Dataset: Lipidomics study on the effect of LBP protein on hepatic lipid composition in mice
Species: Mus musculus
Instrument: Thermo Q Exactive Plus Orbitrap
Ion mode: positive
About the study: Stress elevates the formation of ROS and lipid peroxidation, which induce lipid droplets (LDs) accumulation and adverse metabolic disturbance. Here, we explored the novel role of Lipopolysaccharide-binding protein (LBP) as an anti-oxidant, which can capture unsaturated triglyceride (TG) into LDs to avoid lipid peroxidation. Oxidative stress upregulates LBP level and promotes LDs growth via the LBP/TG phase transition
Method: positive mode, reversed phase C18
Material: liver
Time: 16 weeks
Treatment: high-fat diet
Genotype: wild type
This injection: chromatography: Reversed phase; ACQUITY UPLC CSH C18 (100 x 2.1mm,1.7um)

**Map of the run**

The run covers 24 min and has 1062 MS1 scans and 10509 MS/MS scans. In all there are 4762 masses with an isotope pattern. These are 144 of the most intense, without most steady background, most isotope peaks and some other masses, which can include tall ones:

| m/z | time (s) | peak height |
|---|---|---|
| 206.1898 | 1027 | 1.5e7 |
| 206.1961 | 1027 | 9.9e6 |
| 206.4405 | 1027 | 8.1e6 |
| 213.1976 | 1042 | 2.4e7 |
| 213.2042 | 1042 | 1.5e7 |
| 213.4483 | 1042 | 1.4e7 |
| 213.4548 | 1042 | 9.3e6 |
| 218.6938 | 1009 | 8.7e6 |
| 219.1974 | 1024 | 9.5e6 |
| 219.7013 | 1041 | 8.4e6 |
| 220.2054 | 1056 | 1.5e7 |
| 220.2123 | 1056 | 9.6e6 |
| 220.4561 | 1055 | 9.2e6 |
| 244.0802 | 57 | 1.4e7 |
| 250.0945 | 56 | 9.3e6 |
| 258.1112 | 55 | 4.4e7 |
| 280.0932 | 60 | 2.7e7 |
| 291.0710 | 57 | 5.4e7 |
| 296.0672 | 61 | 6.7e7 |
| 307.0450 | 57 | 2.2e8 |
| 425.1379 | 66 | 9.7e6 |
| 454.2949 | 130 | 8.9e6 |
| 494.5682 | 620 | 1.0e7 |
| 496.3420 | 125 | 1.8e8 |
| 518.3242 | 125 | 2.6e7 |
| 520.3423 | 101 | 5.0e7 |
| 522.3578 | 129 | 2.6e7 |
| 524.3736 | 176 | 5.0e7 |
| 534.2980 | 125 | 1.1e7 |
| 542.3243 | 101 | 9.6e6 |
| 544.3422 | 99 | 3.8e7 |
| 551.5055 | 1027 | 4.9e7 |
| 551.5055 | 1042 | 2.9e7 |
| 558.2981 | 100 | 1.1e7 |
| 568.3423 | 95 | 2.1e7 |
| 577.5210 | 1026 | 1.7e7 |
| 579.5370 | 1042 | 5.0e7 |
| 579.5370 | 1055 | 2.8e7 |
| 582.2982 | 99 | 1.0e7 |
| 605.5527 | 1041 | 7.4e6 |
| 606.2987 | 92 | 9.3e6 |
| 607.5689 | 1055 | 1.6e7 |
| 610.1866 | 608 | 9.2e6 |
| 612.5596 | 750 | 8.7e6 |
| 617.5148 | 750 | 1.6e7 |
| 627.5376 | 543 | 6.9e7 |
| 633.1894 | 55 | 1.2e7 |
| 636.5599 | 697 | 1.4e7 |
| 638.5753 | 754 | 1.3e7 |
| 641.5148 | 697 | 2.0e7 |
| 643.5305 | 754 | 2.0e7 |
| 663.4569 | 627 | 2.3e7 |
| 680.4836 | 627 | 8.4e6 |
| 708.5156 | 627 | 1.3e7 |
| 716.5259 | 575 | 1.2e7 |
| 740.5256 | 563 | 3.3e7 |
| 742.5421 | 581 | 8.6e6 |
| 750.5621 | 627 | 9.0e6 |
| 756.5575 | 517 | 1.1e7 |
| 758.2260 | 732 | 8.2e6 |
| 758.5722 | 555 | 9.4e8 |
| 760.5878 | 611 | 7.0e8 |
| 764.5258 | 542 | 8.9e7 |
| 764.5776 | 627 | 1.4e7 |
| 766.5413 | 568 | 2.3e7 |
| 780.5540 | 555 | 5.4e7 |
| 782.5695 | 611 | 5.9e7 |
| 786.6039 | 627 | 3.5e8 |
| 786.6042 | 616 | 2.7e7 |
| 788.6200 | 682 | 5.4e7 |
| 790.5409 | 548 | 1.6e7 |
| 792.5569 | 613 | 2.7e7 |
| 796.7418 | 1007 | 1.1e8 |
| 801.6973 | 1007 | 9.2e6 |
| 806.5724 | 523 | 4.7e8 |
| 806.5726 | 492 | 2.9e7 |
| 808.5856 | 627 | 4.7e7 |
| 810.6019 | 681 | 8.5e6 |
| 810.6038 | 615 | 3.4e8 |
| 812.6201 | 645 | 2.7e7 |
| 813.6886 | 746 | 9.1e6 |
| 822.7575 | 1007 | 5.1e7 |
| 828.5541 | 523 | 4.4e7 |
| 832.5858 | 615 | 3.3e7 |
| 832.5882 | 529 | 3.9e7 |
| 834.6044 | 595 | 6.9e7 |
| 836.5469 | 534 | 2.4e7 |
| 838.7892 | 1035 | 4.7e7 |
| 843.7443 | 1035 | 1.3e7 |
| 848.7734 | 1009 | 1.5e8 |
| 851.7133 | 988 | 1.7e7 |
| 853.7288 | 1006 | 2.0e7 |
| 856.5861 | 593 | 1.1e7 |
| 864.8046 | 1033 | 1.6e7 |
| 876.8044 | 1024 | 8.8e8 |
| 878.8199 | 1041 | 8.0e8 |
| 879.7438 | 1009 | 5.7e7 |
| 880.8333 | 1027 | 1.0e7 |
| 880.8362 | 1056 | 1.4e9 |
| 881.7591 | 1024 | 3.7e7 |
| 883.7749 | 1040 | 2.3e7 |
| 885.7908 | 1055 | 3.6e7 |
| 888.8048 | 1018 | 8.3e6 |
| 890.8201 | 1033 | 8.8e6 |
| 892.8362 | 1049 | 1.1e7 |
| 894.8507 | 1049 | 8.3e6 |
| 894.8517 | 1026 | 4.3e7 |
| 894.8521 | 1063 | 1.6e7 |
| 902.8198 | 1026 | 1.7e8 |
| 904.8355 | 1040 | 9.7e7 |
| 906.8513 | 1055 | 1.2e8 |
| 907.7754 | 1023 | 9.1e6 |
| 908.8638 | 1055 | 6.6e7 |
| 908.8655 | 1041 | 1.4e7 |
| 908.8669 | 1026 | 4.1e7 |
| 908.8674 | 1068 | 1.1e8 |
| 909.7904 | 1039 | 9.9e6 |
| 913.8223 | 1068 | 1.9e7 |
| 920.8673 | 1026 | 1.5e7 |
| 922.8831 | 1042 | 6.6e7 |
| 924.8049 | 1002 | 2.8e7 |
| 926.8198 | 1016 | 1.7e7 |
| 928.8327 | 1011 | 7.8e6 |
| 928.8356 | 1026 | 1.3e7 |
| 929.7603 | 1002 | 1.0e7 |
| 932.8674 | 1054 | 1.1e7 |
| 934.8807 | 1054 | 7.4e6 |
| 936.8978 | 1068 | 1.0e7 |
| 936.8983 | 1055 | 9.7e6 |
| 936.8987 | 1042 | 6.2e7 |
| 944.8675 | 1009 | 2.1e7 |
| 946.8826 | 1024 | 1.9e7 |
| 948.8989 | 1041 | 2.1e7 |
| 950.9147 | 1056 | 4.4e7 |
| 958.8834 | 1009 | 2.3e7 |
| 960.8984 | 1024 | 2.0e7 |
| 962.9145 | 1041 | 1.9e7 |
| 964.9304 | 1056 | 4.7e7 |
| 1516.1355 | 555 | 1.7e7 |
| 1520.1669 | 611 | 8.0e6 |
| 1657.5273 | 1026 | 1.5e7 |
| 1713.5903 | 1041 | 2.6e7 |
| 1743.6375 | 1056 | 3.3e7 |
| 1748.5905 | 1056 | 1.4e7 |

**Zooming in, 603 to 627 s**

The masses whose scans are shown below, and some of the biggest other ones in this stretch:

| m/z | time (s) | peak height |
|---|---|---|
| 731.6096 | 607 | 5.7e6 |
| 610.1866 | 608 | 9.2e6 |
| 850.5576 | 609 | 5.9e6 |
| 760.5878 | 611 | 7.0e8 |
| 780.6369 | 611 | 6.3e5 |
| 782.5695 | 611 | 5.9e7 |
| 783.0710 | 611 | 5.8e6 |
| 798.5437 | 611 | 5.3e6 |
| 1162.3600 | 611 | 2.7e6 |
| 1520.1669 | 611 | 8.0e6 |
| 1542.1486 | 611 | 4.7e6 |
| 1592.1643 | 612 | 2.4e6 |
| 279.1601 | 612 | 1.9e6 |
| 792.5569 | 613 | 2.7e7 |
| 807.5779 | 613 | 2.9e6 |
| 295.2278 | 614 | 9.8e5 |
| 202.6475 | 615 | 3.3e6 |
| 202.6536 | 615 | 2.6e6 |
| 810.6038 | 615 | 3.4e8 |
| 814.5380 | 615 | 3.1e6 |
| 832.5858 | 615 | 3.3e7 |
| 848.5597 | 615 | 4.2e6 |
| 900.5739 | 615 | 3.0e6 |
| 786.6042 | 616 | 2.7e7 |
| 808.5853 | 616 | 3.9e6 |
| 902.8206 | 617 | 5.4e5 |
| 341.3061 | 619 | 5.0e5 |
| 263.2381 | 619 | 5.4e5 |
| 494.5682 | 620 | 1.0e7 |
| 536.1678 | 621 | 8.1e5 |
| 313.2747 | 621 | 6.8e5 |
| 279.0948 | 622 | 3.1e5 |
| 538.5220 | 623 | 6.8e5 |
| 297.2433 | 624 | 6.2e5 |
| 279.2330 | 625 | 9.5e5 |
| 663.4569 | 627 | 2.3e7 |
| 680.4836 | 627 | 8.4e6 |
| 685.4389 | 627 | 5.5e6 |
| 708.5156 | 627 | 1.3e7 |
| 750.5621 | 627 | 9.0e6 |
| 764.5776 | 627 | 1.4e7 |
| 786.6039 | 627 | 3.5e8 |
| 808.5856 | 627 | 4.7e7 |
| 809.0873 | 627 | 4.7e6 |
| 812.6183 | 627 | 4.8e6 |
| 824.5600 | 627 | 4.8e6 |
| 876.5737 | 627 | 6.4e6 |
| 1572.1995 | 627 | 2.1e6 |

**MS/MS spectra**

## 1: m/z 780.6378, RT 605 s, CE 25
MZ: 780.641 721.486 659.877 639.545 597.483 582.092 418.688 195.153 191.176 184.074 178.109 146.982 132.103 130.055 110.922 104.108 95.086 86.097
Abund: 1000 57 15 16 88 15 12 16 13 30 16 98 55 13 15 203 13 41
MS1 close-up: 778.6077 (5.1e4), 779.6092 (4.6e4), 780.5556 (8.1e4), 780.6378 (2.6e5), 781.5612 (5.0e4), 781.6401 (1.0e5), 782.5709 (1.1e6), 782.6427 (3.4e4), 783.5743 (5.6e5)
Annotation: Ion formula probably C46H86NO8+. This spectrum alone may not be enough to confirm it.
Peaks:
780.641 precursor
178.109 C7H16NO4+
132.103 C6H14NO2+
104.108 C5H14NO+
95.086 C7H11+
86.097 C5H12N+

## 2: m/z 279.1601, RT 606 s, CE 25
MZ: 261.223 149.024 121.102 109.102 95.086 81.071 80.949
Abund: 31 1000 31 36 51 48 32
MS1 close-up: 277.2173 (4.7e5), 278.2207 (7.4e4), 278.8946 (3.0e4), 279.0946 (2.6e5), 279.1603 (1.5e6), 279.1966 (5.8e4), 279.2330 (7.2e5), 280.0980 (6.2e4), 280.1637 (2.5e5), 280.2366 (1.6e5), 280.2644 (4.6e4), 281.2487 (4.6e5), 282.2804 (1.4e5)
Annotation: Likely formula C16H22O4 ([M+H]+, ion C16H23O4+). Likely class: Benzene and substituted derivatives.
Peaks:
149.024 C8H5O3+
95.086 C7H11+
81.071 C6H9+

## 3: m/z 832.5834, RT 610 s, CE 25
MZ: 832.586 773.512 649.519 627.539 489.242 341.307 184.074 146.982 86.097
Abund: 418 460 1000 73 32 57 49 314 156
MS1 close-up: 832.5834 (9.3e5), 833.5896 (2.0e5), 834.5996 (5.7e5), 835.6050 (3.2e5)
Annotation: Composition C46H84NNaO8P+; not identified further.

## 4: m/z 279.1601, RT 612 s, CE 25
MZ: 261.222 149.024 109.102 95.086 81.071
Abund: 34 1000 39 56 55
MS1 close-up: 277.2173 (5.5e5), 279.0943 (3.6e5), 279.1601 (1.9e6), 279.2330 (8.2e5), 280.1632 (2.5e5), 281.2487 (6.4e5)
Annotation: Likely formula C16H22O4 ([M+H]+, ion C16H23O4+). Likely class: Benzene and substituted derivatives.
Peaks:
149.024 C8H5O3+
95.086 C7H11+
81.071 C6H9+

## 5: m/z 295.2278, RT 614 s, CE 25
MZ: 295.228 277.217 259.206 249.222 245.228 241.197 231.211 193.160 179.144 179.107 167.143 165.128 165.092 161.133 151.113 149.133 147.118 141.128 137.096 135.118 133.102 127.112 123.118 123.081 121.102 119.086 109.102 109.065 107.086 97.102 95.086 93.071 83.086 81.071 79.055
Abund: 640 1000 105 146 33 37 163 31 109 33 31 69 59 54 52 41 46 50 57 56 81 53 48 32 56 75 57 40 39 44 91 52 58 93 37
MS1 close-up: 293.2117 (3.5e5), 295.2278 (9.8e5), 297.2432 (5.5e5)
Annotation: Likely formula C18H30O3 ([M+H]+, ion C18H31O3+).

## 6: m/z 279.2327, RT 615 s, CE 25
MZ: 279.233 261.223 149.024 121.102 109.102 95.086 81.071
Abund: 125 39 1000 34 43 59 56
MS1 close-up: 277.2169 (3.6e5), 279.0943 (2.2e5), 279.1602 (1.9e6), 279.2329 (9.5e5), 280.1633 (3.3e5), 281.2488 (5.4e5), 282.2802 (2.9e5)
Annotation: Composition C18H31O2+; not identified further. Much of the strong signal is not assigned to this ion. The spectrum may be mixed.

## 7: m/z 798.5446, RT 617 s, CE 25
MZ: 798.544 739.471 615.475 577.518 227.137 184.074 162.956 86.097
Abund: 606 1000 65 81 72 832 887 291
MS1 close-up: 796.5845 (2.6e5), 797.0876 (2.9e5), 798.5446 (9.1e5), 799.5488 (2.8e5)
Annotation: Likely formula C42H82NO8P ([M+K]+, ion C42H82KNO8P+). Likely class: Glycerophospholipids.
Peaks:
798.544 precursor
739.471 C39H73KO8P+ (loss of C3H9N)
162.956 C2H5KO4P+
86.097 C5H12N+

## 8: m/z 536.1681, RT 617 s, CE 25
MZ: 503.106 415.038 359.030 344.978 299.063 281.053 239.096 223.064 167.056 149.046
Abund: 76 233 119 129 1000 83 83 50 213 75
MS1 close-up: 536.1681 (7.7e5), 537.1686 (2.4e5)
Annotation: Likely siloxane background ion.

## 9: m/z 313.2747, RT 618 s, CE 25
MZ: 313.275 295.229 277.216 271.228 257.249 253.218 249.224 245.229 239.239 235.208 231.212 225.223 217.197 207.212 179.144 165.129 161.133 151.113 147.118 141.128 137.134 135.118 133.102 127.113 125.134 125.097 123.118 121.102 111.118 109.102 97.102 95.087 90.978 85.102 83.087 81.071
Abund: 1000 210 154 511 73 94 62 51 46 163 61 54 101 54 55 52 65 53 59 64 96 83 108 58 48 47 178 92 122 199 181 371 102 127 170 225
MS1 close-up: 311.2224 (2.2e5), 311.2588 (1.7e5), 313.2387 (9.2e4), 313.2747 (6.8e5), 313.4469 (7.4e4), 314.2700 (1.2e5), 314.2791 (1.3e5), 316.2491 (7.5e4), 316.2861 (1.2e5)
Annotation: Composition C19H37O3+; not identified further.
Peaks:
313.275 precursor
257.249 C16H33O2+ (loss of C3H4O)
253.218 C16H29O2+ (loss of C3H8O)
249.224 C17H29O+
245.229 C18H29+
239.239 C16H31O+ (loss of C3H6O2)
235.208 C16H27O+
231.212 C17H27+
225.223 C15H29O+ (loss of C4H8O2)
217.197 C16H25+
207.212 C15H27+
165.129 C11H17O+
161.133 C12H17+
151.113 C10H15O+
147.118 C11H15+
141.128 C9H17O+
137.134 C10H17+
135.118 C10H15+
133.102 C10H13+
127.113 C8H15O+
125.134 C9H17+
125.097 C8H13O+
123.118 C9H15+
121.102 C9H13+
111.118 C8H15+
109.102 C8H13+
97.102 C7H13+
95.087 C7H11+
85.102 C6H13+
83.087 C6H11+
81.071 C6H9+

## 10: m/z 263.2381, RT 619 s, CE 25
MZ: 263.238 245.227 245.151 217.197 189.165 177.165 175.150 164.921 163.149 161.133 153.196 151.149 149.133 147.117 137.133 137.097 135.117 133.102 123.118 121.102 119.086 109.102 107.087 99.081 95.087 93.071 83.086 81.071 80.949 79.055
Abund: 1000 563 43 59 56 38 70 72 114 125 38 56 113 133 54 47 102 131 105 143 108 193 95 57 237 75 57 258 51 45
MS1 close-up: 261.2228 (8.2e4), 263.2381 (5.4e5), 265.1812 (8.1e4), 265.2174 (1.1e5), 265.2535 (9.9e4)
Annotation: Composition C18H31O+; not identified further. Likely class: Fatty Acyls.
Peaks:
263.238 precursor
217.197 C16H25+ (loss of C2H6O)
189.165 C14H21+ (loss of C4H10O)
177.165 C13H21+ (loss of C5H10O)
175.150 C13H19+ (loss of C5H12O)
163.149 C12H19+
161.133 C12H17+
151.149 C11H19+
149.133 C11H17+
147.117 C11H15+
137.133 C10H17+
137.097 C9H13O+
135.117 C10H15+
133.102 C10H13+
123.118 C9H15+
121.102 C9H13+
119.086 C9H11+
109.102 C8H13+
107.087 C8H11+
99.081 C6H11O+
95.087 C7H11+
93.071 C7H9+
83.086 C6H11+
81.071 C6H9+
79.055 C6H7+

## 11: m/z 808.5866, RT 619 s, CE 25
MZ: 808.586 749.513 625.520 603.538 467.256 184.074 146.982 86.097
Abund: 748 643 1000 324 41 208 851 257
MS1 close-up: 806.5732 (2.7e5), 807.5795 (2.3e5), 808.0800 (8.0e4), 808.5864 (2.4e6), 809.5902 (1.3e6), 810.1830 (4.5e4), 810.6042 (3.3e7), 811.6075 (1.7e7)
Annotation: Ion formula probably C44H84NNaO8P+. Likely class: Glycerophospholipids.
Peaks:
808.586 precursor
749.513 C41H75NaO8P+ (loss of C3H9N)
467.256 C23H41NaO6P+
146.982 C2H5NaO4P+
86.097 C5H12N+

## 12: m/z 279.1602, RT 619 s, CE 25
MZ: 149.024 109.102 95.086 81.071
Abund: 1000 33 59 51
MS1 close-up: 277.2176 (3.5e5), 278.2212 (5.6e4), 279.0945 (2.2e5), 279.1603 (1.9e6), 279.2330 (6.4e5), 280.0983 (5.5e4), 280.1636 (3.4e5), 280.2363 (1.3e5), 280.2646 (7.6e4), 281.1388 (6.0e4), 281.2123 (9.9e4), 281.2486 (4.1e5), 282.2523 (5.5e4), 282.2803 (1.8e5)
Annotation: Likely formula C16H22O4 ([M+H]+, ion C16H23O4+). Likely class: Benzene and substituted derivatives.
Peaks:
149.024 C8H5O3+
95.086 C7H11+
81.071 C6H9+

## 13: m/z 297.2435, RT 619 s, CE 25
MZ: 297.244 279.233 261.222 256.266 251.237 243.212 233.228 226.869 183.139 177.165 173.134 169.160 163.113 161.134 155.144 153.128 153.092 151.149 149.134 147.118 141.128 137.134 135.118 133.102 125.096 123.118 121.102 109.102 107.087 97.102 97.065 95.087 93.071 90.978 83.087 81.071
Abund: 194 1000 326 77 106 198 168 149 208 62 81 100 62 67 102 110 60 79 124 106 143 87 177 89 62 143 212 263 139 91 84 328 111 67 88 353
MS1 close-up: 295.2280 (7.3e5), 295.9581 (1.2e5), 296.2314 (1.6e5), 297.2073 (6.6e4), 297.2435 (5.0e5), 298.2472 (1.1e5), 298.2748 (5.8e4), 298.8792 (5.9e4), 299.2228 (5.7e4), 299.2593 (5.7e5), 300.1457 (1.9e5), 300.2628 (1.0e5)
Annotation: Composition C18H33O3+; not identified further.
Peaks:
297.244 precursor
243.212 C18H27+ (loss of 3 H2O)
233.228 C17H29+ (loss of CH2O2 + H2O)
183.139 C11H19O2+
177.165 C13H21+
169.160 C11H21O+
163.113 C11H15O+
161.134 C12H17+
155.144 C10H19O+
153.128 C10H17O+
153.092 C9H13O2+
151.149 C11H19+
149.134 C11H17+
147.118 C11H15+
141.128 C9H17O+
137.134 C10H17+
135.118 C10H15+
133.102 C10H13+
125.096 C8H13O+
123.118 C9H15+
121.102 C9H13+
109.102 C8H13+
107.087 C8H11+
97.102 C7H13+
97.065 C6H9O+
95.087 C7H11+
93.071 C7H9+
83.087 C6H11+
81.071 C6H9+

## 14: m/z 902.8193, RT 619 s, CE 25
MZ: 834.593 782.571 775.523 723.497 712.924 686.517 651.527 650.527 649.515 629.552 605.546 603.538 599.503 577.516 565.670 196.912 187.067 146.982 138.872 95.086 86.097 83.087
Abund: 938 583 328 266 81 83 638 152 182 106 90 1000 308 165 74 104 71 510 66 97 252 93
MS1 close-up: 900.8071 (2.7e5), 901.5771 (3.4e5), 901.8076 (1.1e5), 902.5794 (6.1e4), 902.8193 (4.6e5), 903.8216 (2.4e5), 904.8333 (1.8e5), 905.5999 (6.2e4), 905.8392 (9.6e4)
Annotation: Composition C57H108NO6+; not identified further. This scan alone may not settle the call. Much of the strong signal is not assigned to this ion.

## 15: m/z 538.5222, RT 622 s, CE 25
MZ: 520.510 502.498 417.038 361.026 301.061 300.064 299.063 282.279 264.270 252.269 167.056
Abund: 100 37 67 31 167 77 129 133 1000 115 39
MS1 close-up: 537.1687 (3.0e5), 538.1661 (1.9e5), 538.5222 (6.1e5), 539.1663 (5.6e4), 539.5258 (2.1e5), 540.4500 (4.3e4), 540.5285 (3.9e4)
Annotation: Composition C34H68NO3+; not identified further.

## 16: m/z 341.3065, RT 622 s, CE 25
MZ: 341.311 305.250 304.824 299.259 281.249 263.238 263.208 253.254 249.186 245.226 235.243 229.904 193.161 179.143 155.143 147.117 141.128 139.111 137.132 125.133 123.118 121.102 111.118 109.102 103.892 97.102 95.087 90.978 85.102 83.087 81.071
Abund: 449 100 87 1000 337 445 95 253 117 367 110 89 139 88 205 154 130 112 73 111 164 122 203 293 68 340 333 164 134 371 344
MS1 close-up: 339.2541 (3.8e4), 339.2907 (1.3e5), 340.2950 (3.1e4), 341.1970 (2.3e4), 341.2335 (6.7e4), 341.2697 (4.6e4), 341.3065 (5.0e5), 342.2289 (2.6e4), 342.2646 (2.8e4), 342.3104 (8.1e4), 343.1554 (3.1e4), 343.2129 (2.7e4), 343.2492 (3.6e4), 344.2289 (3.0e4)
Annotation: Likely formula C21H40O3 ([M+H]+, ion C21H41O3+).
Peaks:
341.311 precursor
299.259 C18H35O3+ (loss of C3H6)
281.249 C18H33O2+ (loss of C3H8O)
253.254 C17H33O+ (loss of C4H8O2)
155.143 C10H19O+
147.117 C11H15+
141.128 C9H17O+
125.133 C9H17+
123.118 C9H15+
121.102 C9H13+
111.118 C8H15+
109.102 C8H13+
97.102 C7H13+
95.087 C7H11+
85.102 C6H13+
83.087 C6H11+
81.071 C6H9+

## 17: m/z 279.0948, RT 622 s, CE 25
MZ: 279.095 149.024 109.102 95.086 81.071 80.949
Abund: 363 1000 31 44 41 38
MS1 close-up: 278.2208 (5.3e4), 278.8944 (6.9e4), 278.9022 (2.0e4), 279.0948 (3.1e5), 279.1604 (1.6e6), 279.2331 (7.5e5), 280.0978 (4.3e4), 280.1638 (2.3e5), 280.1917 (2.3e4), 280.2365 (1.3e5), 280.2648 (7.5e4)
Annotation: Ion formula probably C18H16OP+. This spectrum alone may not be enough to confirm it. Much of the strong signal is not assigned to this ion. The spectrum may be mixed.

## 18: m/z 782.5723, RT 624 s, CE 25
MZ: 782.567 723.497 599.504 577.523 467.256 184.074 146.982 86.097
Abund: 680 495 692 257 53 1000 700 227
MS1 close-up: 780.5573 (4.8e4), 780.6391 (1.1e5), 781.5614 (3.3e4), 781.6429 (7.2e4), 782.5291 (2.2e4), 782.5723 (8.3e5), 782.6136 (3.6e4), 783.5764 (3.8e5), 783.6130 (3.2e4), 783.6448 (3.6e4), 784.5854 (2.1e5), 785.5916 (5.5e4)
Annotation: Appears at about the same time as scan 7, and the two masses fit one molecule, C42H82NO8P, as [M+K]+ there and [M+Na]+ here. Tentative: PC 34:1 (C42H82NO8P, [M+Na]+). Class: phosphatidylcholine.
Peaks:
782.567 precursor
599.504 C37H68NaO4+
146.982 C2H5NaO4P+
86.097 C5H12N+

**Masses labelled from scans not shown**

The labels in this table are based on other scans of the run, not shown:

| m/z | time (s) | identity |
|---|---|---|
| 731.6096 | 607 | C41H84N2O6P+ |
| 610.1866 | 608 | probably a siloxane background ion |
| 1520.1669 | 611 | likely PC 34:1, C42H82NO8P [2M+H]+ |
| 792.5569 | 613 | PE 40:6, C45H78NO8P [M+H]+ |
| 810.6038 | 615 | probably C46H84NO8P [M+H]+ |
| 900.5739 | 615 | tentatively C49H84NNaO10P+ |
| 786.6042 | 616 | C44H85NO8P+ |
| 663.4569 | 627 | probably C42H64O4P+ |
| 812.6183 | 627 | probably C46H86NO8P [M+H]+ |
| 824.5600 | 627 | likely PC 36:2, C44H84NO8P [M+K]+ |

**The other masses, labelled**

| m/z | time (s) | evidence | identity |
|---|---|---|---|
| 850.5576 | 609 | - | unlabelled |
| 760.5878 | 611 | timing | probably [M+H]+ of the molecule that gives 1520.1669 (likely PC 34:1) |
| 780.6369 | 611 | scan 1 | tentatively C46H86NO8+ |
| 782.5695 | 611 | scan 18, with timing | probably [M+Na]+ of the molecule that gives 1520.1669 (likely PC 34:1) |
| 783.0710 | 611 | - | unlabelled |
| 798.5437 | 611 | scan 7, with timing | probably [M+K]+ of the molecule that gives 1520.1669 (likely PC 34:1) |
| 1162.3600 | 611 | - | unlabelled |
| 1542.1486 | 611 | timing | probably [2M+Na]+ of the molecule that gives 1520.1669 (likely PC 34:1) |
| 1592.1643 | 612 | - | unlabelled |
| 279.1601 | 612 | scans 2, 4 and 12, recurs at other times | probably C16H22O4 [M+H]+ (perhaps background, or a peak's tail) |
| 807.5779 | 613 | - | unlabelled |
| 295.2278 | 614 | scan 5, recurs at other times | probably C18H30O3 [M+H]+ (perhaps background, or a peak's tail) |
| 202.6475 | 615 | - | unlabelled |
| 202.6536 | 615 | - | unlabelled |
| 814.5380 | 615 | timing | probably [M+Na]+ of the molecule that gives 792.5569 (PE 40:6) |
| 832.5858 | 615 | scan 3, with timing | probably [M+Na]+ of the molecule that gives 810.6038 (C46H84NO8P) |
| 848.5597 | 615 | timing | probably [M+K]+ of the molecule that gives 810.6038 (C46H84NO8P) |
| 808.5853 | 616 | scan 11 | tentatively C44H84NNaO8P+ |
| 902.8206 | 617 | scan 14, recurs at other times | probably C57H108NO6+ (the spectrum may be mixed) (perhaps background, or a peak's tail) |
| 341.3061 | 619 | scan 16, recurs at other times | probably C21H40O3 [M+H]+ (perhaps background, or a peak's tail) |
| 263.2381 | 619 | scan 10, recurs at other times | C18H31O+ (perhaps background, or a peak's tail) |
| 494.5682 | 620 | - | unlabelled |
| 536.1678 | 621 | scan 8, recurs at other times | probably a siloxane background ion (perhaps background, or a peak's tail) |
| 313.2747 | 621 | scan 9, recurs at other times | C19H37O3+ (perhaps background, or a peak's tail) |
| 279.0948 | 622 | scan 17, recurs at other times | tentatively C18H16OP+ (the spectrum may be mixed) (perhaps background, or a peak's tail) |
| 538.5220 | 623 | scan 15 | probably C34H68NO3+ |
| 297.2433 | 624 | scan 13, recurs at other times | C18H33O3+ (perhaps background, or a peak's tail) |
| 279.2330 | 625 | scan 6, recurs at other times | probably C18H31O2+ (the spectrum may be mixed) (perhaps background, or a peak's tail) |
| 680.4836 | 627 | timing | probably [M+NH4]+ of the molecule that gives 663.4569 (C42H63O4P) |
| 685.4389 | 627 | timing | probably [M+Na]+ of the molecule that gives 663.4569 (C42H63O4P) |
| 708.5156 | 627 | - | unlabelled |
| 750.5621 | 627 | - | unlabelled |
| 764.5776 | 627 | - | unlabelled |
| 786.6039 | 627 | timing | probably [M+H]+ of the molecule that gives 824.5600 (likely PC 36:2) |
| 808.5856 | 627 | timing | probably [M+Na]+ of the molecule that gives 824.5600 (likely PC 36:2) |
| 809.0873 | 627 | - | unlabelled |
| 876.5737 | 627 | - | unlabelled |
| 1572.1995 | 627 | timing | probably [2M+H]+ of the molecule that gives 824.5600 (likely PC 36:2) |

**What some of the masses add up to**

- At 611 s, 5 masses probably come from one molecule, likely PC 34:1 (C42H82NO8P): 1520.1669 [2M+H]+, 760.5878 [M+H]+, 782.5695 [M+Na]+, 798.5437 [M+K]+ and 1542.1486 [2M+Na]+.
- At 613 s, 2 masses probably come from one molecule, PE 40:6 (C45H78NO8P): 792.5569 [M+H]+ and 814.5380 [M+Na]+.
- At 615 s, 3 masses probably come from one molecule, C46H84NO8P: 810.6038 [M+H]+, 832.5858 [M+Na]+ and 848.5597 [M+K]+.
- At 627 s, 4 masses probably come from one molecule, likely PC 36:2 (C44H84NO8P): 824.5600 [M+K]+, 786.6039 [M+H]+, 808.5856 [M+Na]+ and 1572.1995 [2M+H]+.
- At 627 s, 3 masses probably come from one molecule, C42H63O4P: 663.4569 [M+H]+, 685.4389 [M+Na]+ and 680.4836 [M+NH4]+.